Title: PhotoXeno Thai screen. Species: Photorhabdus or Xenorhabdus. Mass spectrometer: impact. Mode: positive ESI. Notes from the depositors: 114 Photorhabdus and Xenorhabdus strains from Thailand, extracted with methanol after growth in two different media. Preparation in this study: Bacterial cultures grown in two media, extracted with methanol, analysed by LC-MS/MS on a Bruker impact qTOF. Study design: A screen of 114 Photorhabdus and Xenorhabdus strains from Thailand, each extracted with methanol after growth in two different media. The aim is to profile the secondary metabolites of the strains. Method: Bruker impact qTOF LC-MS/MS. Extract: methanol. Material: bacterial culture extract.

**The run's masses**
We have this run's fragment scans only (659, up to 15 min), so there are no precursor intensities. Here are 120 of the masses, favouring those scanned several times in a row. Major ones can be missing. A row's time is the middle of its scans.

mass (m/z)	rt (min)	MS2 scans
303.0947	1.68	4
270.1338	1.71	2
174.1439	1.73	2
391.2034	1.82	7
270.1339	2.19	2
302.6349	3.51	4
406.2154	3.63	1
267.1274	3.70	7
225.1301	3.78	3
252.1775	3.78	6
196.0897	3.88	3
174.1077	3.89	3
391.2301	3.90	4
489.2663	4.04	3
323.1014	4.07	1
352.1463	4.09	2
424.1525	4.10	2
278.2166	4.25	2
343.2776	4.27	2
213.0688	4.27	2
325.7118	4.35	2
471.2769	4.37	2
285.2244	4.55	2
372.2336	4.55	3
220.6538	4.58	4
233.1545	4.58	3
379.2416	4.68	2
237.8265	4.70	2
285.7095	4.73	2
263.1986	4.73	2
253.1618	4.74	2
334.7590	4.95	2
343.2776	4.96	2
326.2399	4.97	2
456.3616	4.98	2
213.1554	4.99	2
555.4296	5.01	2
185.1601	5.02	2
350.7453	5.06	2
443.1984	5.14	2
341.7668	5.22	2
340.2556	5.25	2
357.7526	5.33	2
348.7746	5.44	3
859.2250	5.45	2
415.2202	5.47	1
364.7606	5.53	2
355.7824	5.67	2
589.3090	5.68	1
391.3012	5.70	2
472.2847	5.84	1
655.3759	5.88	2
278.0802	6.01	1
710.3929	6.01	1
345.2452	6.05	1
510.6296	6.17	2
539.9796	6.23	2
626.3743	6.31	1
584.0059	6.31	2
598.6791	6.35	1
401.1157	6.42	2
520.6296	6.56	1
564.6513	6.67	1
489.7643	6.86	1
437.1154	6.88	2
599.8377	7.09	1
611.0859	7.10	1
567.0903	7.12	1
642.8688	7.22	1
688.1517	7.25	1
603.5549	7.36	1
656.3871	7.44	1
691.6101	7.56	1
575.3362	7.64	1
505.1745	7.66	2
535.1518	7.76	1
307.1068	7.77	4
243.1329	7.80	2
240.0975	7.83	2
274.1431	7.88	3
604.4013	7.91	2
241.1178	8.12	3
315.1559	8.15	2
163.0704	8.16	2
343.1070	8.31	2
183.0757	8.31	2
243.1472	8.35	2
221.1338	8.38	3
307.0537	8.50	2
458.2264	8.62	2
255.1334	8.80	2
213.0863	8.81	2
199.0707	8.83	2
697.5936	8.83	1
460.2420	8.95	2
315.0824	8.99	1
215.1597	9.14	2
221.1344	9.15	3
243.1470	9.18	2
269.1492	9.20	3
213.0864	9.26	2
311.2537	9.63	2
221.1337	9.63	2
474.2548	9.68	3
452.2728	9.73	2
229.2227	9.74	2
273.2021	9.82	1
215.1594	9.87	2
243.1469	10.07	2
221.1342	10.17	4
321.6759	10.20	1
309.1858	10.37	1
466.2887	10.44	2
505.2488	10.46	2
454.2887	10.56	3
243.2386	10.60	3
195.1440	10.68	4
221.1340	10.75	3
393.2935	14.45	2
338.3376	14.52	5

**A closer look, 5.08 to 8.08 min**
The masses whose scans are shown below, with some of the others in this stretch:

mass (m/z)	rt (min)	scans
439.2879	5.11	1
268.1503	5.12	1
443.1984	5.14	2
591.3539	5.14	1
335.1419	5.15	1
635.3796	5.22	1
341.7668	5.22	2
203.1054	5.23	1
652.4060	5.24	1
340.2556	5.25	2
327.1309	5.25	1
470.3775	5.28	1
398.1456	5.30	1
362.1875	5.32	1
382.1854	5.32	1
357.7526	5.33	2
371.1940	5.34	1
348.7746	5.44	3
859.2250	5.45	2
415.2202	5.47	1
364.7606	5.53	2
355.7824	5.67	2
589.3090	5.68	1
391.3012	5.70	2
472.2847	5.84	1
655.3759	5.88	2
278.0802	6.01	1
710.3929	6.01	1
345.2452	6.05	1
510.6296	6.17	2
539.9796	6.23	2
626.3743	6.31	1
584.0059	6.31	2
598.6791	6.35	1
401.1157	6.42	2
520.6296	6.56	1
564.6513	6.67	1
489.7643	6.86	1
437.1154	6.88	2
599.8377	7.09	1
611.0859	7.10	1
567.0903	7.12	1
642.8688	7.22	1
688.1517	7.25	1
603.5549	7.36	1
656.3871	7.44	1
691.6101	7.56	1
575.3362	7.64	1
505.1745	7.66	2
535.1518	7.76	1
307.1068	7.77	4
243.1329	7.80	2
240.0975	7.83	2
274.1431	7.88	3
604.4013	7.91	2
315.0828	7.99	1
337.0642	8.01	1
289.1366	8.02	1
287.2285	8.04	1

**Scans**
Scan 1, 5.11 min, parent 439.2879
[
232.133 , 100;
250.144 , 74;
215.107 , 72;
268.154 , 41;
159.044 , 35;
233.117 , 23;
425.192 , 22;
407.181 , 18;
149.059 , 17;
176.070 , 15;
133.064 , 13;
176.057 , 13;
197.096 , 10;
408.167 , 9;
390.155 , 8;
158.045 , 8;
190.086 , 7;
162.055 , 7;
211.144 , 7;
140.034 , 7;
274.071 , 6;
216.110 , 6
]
Tentative composition C22H39N4O5+.
Assigned peaks: 133.064 C9H9O+ | 140.034 C6H6NO3+ | 149.059 C9H9O2+ | 158.045 C6H8NO4+ | 159.044 C10H7O2+ | 162.055 C9H8NO2+ | 176.070 C10H10NO2+ | 190.086 C11H12NO2+ | 197.096 C14H13O+ | 211.144 C11H19N2O2+ | 215.107 C14H15O2+ | 232.133 C14H18NO2+ | 233.117 C14H17O3+ | 250.144 C14H20NO3+ | 268.154 C14H22NO4+

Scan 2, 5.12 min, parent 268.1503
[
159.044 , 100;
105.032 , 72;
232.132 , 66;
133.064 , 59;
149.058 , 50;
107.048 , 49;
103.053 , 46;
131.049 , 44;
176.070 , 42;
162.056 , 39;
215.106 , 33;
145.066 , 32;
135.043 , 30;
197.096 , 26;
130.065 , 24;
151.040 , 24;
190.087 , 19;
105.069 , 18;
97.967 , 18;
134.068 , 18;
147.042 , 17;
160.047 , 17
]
Candidate ion formulas, none certain: C14H22NO4+ 0.15.

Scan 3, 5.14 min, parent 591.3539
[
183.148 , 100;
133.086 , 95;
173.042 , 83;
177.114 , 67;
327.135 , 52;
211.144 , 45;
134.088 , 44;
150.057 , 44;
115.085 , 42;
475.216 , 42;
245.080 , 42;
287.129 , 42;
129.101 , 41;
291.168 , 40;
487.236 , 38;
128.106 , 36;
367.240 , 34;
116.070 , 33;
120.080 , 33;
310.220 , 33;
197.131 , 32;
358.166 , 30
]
Low-mass fragments fit 116.070 C5H10NO2+, 115.085 C5H11N2O+.

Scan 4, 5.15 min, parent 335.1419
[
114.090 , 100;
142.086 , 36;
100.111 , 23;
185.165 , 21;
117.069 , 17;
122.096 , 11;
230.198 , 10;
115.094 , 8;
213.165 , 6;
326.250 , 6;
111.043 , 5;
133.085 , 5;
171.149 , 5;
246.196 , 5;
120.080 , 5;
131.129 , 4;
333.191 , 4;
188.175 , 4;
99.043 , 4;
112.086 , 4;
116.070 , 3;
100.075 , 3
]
Tentatively Lipoyllysine, NC(CCCCNC(=O)CCCCC1CCSS1)C(=O)O (C14H26N2O3S2, [M+H]+). A better scan would help confirm this.
Assigned peaks: 100.111 C6H14N+ | 111.043 C6H7O2+ | 114.090 C6H12NO+ | 117.069 C9H9+ | 120.080 C8H10N+ | 122.096 C8H12N+ | 142.086 C7H12NO2+ | 171.149 C9H19N2O+ | 185.165 C10H21N2O+ | 213.165 C13H25S+
Ranked candidates for C14H26N2O3S2 [M+H]+: Lipoyllysine, NC(CCCCNC(=O)CCCCC1CCSS1)C(=O)O: 0.62 | other: 0.38

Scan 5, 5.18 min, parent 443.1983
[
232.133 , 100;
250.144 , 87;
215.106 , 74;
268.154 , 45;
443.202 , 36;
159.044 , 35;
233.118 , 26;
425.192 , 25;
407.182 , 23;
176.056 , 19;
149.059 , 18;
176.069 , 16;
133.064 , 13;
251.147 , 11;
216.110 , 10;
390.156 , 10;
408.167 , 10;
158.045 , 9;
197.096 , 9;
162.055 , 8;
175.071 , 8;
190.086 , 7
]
Likely Amicoumacin B, CC(C)CC(NC(=O)C(O)C(O)C(N)CC(=O)O)C(O)Cc1cccc(O)c1C(=O)O (C20H30N2O9, [M+H]+). Class: Carboxylic acids and derivatives.
Assigned peaks: 133.064 C9H9O+ | 149.059 C9H9O2+ | 158.045 C6H8NO4+ | 159.044 C10H7O2+ | 162.055 C9H8NO2+ | 175.071 C6H11N2O4+ | 176.069 C10H10NO2+ | 190.086 C11H12NO2+ | 197.096 C14H13O+ | 215.106 C14H15O2+ | 232.133 C14H18NO2+ | 233.118 C14H17O3+ | 250.144 C14H20NO3+ | 268.154 C14H22NO4+ (piece *NC(CC(C)C)C(O)Cc1cccc(O)c1C(=O)O) | 390.156 C20H24NO7+ (loss of 2 H2O + NH3) | 407.182 C20H27N2O7+ (loss of 2 H2O) | 408.167 C20H26NO8+ (loss of H2O + NH3) | 425.192 C20H29N2O8+ (loss of H2O) | 443.202 precursor
Ranked candidates for C20H30N2O9 [M+H]+: Amicoumacin B, CC(C)CC(NC(=O)C(O)C(O)C(N)CC(=O)O)C(O)Cc1cccc(O)c1C(=O)O: 0.74 | other: 0.26

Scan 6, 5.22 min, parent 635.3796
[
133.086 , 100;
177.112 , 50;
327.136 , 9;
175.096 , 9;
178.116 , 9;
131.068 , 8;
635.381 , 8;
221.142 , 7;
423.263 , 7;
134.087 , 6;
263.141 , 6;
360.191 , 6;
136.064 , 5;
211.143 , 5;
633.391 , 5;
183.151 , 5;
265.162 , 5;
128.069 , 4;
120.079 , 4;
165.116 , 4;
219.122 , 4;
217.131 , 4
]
Tentatively HO-PEG14-OH, OCCOCCOCCOCCOCCOCCOCCOCCOCCOCCOCCOCCOCCOCCO (C28H58O15, [M+H]+). Class: Organooxygen compounds.
Assigned peaks: 131.068 C6H11O3+ | 133.086 C6H13O3+ | 175.096 C8H15O4+ | 263.141 C19H19O+ | 265.162 C12H25O6+ | 635.381 precursor
Ranked candidates for C28H58O15 [M+H]+: HO-PEG14-OH, OCCOCCOCCOCCOCCOCCOCCOCCOCCOCCOCCOCCOCCOCCO: 0.56 | other: 0.44

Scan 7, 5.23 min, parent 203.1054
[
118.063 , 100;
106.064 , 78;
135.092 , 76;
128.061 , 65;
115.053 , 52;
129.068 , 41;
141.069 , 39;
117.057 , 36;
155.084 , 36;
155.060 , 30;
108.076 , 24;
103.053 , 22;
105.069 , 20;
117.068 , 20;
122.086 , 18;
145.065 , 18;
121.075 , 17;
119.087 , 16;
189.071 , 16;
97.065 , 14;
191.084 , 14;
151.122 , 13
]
Tentative composition C13H15O2+. Some main peaks are unassigned, so the spectrum may be mixed.

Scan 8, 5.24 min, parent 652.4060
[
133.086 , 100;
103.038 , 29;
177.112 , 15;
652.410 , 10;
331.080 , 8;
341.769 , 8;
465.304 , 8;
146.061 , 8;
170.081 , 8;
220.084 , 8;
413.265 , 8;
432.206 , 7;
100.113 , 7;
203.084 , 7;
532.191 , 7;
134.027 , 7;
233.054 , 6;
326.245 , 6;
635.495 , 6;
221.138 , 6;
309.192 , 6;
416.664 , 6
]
Comes out with scan 6, and the two masses fit one molecule, C28H58O15, as [M+H]+ there and [M+NH4]+ here. Likely HO-PEG14-OH, OCCOCCOCCOCCOCCOCCOCCOCCOCCOCCOCCOCCOCCOCCO (C28H58O15, [M+NH4]+).
Assigned peaks: 103.038 C4H7O3+ | 133.086 C6H13O3+ (piece *CCOCCOCCO) | 170.081 C8H12NO3+ | 203.084 C16H11+ | 221.138 C10H21O5+ (piece *CCOCCOCCOCCOCCO) | 326.245 C22H32NO+ | 652.410 precursor
Ranked candidates for C28H58O15 [M+NH4]+: HO-PEG14-OH, OCCOCCOCCOCCOCCOCCOCCOCCOCCOCCOCCOCCOCCOCCO: 0.70 | other: 0.30

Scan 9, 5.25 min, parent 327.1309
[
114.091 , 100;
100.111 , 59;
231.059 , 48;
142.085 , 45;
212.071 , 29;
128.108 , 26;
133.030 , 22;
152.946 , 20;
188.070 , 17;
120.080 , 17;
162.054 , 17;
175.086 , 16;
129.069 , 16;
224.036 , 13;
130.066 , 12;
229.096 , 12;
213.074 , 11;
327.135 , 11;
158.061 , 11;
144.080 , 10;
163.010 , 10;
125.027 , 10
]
Low-mass fragments fit 100.111 C6H14N+.

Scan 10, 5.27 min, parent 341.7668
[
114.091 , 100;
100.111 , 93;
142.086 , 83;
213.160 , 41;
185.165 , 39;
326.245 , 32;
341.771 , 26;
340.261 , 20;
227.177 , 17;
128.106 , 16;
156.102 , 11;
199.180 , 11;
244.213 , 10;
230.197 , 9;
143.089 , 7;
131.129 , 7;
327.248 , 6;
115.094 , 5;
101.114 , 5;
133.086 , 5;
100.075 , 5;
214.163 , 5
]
Low-mass fragments fit 131.129 C5H15N4+, 100.111 C6H14N+.

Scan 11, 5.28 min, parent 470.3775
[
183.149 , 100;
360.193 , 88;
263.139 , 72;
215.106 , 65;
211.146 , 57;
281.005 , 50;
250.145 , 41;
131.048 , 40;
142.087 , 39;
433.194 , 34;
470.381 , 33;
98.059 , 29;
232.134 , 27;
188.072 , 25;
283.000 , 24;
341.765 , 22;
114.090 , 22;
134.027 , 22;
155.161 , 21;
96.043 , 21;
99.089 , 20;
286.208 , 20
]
Low-mass fragments fit 142.087 C7H12NO2+.

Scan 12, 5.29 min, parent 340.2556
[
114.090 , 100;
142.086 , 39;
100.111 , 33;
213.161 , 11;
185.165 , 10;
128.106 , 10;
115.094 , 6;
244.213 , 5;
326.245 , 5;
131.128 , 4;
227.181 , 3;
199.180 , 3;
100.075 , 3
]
Low-mass fragments fit 100.111 C6H14N+. Candidate ion formulas, none certain: C18H34N3O3+ 0.20.

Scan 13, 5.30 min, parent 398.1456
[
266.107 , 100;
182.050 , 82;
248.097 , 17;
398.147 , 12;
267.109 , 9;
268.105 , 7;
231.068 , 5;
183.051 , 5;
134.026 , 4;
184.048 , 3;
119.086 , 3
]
Tentatively 2-Methylthioribosyl-trans-zeatin, CSc1nc(NCC=C(C)CO)c2ncn(C3OC(CO)C(O)C3O)c2n1 (C16H23N5O5S, [M+H]+).
Assigned peaks: 134.026 C4H8NO2S+ | 266.107 C11H16N5OS+ | 398.147 precursor
Ranked candidates for C16H23N5O5S [M+H]+: 2-Methylthioribosyl-trans-zeatin, CSc1nc(NCC=C(C)CO)c2ncn(C3OC(CO)C(O)C3O)c2n1: 0.68 | other: 0.32

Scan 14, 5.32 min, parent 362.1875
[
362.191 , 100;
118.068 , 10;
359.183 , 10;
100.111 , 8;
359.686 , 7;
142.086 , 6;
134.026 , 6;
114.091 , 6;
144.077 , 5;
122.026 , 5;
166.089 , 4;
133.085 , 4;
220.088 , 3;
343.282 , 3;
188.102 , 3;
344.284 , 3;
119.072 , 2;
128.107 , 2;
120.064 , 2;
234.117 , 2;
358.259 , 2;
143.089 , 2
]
Low-mass fragments fit 120.064 C4H10NO3+, 100.111 C6H14N+.

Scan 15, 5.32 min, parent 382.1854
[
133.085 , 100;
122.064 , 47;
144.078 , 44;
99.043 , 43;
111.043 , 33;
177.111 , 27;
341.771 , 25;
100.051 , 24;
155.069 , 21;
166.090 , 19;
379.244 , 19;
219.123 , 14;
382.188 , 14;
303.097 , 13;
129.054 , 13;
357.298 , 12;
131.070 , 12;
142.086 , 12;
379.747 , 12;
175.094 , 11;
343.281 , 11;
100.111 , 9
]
Tentative composition C19H28NO7+. A better scan would help confirm this.
Assigned peaks: 99.043 C5H7O2+ | 100.111 C6H14N+ | 111.043 C6H7O2+ | 129.054 C6H9O3+ | 131.070 C6H11O3+ | 133.085 C6H13O3+ | 142.086 C7H12NO2+ | 155.069 C8H11O3+ | 175.094 C8H15O4+ | 219.123 C10H19O5+ | 382.188 precursor

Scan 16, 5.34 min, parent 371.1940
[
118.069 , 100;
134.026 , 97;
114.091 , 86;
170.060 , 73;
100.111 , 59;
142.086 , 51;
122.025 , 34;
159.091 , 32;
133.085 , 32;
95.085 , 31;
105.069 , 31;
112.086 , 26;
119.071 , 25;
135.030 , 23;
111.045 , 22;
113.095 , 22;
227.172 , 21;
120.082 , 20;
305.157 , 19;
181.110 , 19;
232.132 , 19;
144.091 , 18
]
Low-mass fragments fit 111.045 C6H7O2+, 100.111 C6H14N+.

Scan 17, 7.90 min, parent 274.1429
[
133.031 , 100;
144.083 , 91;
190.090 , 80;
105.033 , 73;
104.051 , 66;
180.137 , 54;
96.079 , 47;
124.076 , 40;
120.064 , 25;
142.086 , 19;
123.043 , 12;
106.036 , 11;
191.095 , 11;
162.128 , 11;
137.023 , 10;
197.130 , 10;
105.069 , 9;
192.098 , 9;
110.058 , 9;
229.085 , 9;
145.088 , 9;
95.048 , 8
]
Tentative composition C16H20NO3+. A better scan would help confirm this. Some main peaks are unassigned, so the spectrum may be mixed.

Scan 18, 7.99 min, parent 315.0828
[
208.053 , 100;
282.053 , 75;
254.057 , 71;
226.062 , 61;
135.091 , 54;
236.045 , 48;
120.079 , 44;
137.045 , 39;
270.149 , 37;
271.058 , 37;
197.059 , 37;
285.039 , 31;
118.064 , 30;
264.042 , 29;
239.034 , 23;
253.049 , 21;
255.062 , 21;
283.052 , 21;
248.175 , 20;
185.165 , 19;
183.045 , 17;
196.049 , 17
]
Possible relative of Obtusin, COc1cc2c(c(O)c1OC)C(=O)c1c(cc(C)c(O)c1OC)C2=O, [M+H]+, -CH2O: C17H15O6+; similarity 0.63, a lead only.

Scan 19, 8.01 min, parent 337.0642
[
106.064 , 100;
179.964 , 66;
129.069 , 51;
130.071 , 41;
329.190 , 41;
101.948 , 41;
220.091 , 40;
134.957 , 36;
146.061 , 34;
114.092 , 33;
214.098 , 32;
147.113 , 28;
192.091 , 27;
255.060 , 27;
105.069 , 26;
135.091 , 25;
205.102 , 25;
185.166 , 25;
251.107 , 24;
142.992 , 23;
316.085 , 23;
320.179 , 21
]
Candidate ion formulas, none certain: C15H17N2O3S2+ 0.24.

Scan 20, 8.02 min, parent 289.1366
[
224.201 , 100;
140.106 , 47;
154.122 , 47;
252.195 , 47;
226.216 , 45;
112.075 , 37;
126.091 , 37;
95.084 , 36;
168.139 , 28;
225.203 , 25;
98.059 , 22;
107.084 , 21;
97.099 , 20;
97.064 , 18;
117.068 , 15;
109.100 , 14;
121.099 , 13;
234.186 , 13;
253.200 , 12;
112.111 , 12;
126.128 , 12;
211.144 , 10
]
Low-mass fragments fit 168.139 C10H18NO+, 126.128 C8H16N+, 112.111 C7H14N+, 97.099 C7H13+.

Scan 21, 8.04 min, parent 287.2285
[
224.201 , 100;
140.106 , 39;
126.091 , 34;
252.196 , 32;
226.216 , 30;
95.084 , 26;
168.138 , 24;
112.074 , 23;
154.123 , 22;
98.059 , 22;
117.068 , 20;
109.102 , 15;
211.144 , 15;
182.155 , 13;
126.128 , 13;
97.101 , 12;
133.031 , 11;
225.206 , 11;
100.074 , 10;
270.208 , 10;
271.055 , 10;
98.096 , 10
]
Low-mass fragments fit 126.128 C8H16N+, 109.102 C8H13+, 98.096 C6H12N+. Candidate ion formulas, none certain: C15H31N2O3+ 0.14.

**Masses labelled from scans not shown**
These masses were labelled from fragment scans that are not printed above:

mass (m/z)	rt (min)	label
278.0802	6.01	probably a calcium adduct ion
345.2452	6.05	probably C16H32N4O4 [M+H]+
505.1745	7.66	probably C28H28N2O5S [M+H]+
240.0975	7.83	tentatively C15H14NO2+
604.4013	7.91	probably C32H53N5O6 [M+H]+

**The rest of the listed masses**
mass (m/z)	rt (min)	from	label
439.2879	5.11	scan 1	tentatively C22H39N4O5+
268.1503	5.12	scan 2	unassigned
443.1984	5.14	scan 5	likely Amicoumacin B, C20H30N2O9 [M+H]+
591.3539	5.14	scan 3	unassigned
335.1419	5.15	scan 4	tentatively Lipoyllysine, C14H26N2O3S2 [M+H]+
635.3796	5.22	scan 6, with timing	probably [M+H]+ of the molecule that gives 652.4060 (likely HO-PEG14-OH), usually a lab contaminant
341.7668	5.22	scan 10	unassigned
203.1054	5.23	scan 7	tentatively C13H15O2+ (the spectrum may be mixed)
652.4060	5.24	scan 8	likely HO-PEG14-OH, C28H58O15 [M+NH4]+, usually a lab contaminant
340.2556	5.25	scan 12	unassigned
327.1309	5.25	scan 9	unassigned
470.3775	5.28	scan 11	unassigned
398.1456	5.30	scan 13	tentatively 2-Methylthioribosyl-trans-zeatin, C16H23N5O5S [M+H]+
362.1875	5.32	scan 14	unassigned
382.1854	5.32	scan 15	tentatively C19H28NO7+
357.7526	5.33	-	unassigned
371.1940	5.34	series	likely an ethoxylated polymer, one of a series 44.026 Da apart in neutral mass
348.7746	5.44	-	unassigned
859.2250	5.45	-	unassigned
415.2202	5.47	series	likely an ethoxylated polymer, one of a series 44.026 Da apart in neutral mass
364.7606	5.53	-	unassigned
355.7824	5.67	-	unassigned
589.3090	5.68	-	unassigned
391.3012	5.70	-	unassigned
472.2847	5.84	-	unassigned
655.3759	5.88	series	likely an ethoxylated polymer, one of a series 44.026 Da apart in neutral mass
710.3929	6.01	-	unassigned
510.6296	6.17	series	likely an ethoxylated polymer, one of a series 44.026 Da apart in neutral mass
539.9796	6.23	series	likely an ethoxylated polymer, one of a series 44.026 Da apart in neutral mass
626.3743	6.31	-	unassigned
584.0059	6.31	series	likely an ethoxylated polymer, one of a series 44.026 Da apart in neutral mass
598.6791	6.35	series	likely an ethoxylated polymer, one of a series 44.026 Da apart in neutral mass
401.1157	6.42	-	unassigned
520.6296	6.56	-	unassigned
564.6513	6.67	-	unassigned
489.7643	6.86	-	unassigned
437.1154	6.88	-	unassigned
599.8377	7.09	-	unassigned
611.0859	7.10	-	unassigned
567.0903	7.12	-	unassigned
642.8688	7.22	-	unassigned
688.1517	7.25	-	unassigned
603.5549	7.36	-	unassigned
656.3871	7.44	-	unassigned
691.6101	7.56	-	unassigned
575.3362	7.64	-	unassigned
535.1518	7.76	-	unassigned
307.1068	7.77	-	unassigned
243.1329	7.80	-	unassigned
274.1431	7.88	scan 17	tentatively C16H20NO3+ (the spectrum may be mixed)
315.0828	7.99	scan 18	unassigned
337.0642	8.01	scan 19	unassigned
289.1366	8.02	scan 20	unassigned
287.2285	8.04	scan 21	unassigned

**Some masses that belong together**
- At 5.24 min, 2 masses probably come from one molecule, likely HO-PEG14-OH (C28H58O15), usually a lab contaminant: 652.4060 [M+NH4]+ and 635.3796 [M+H]+.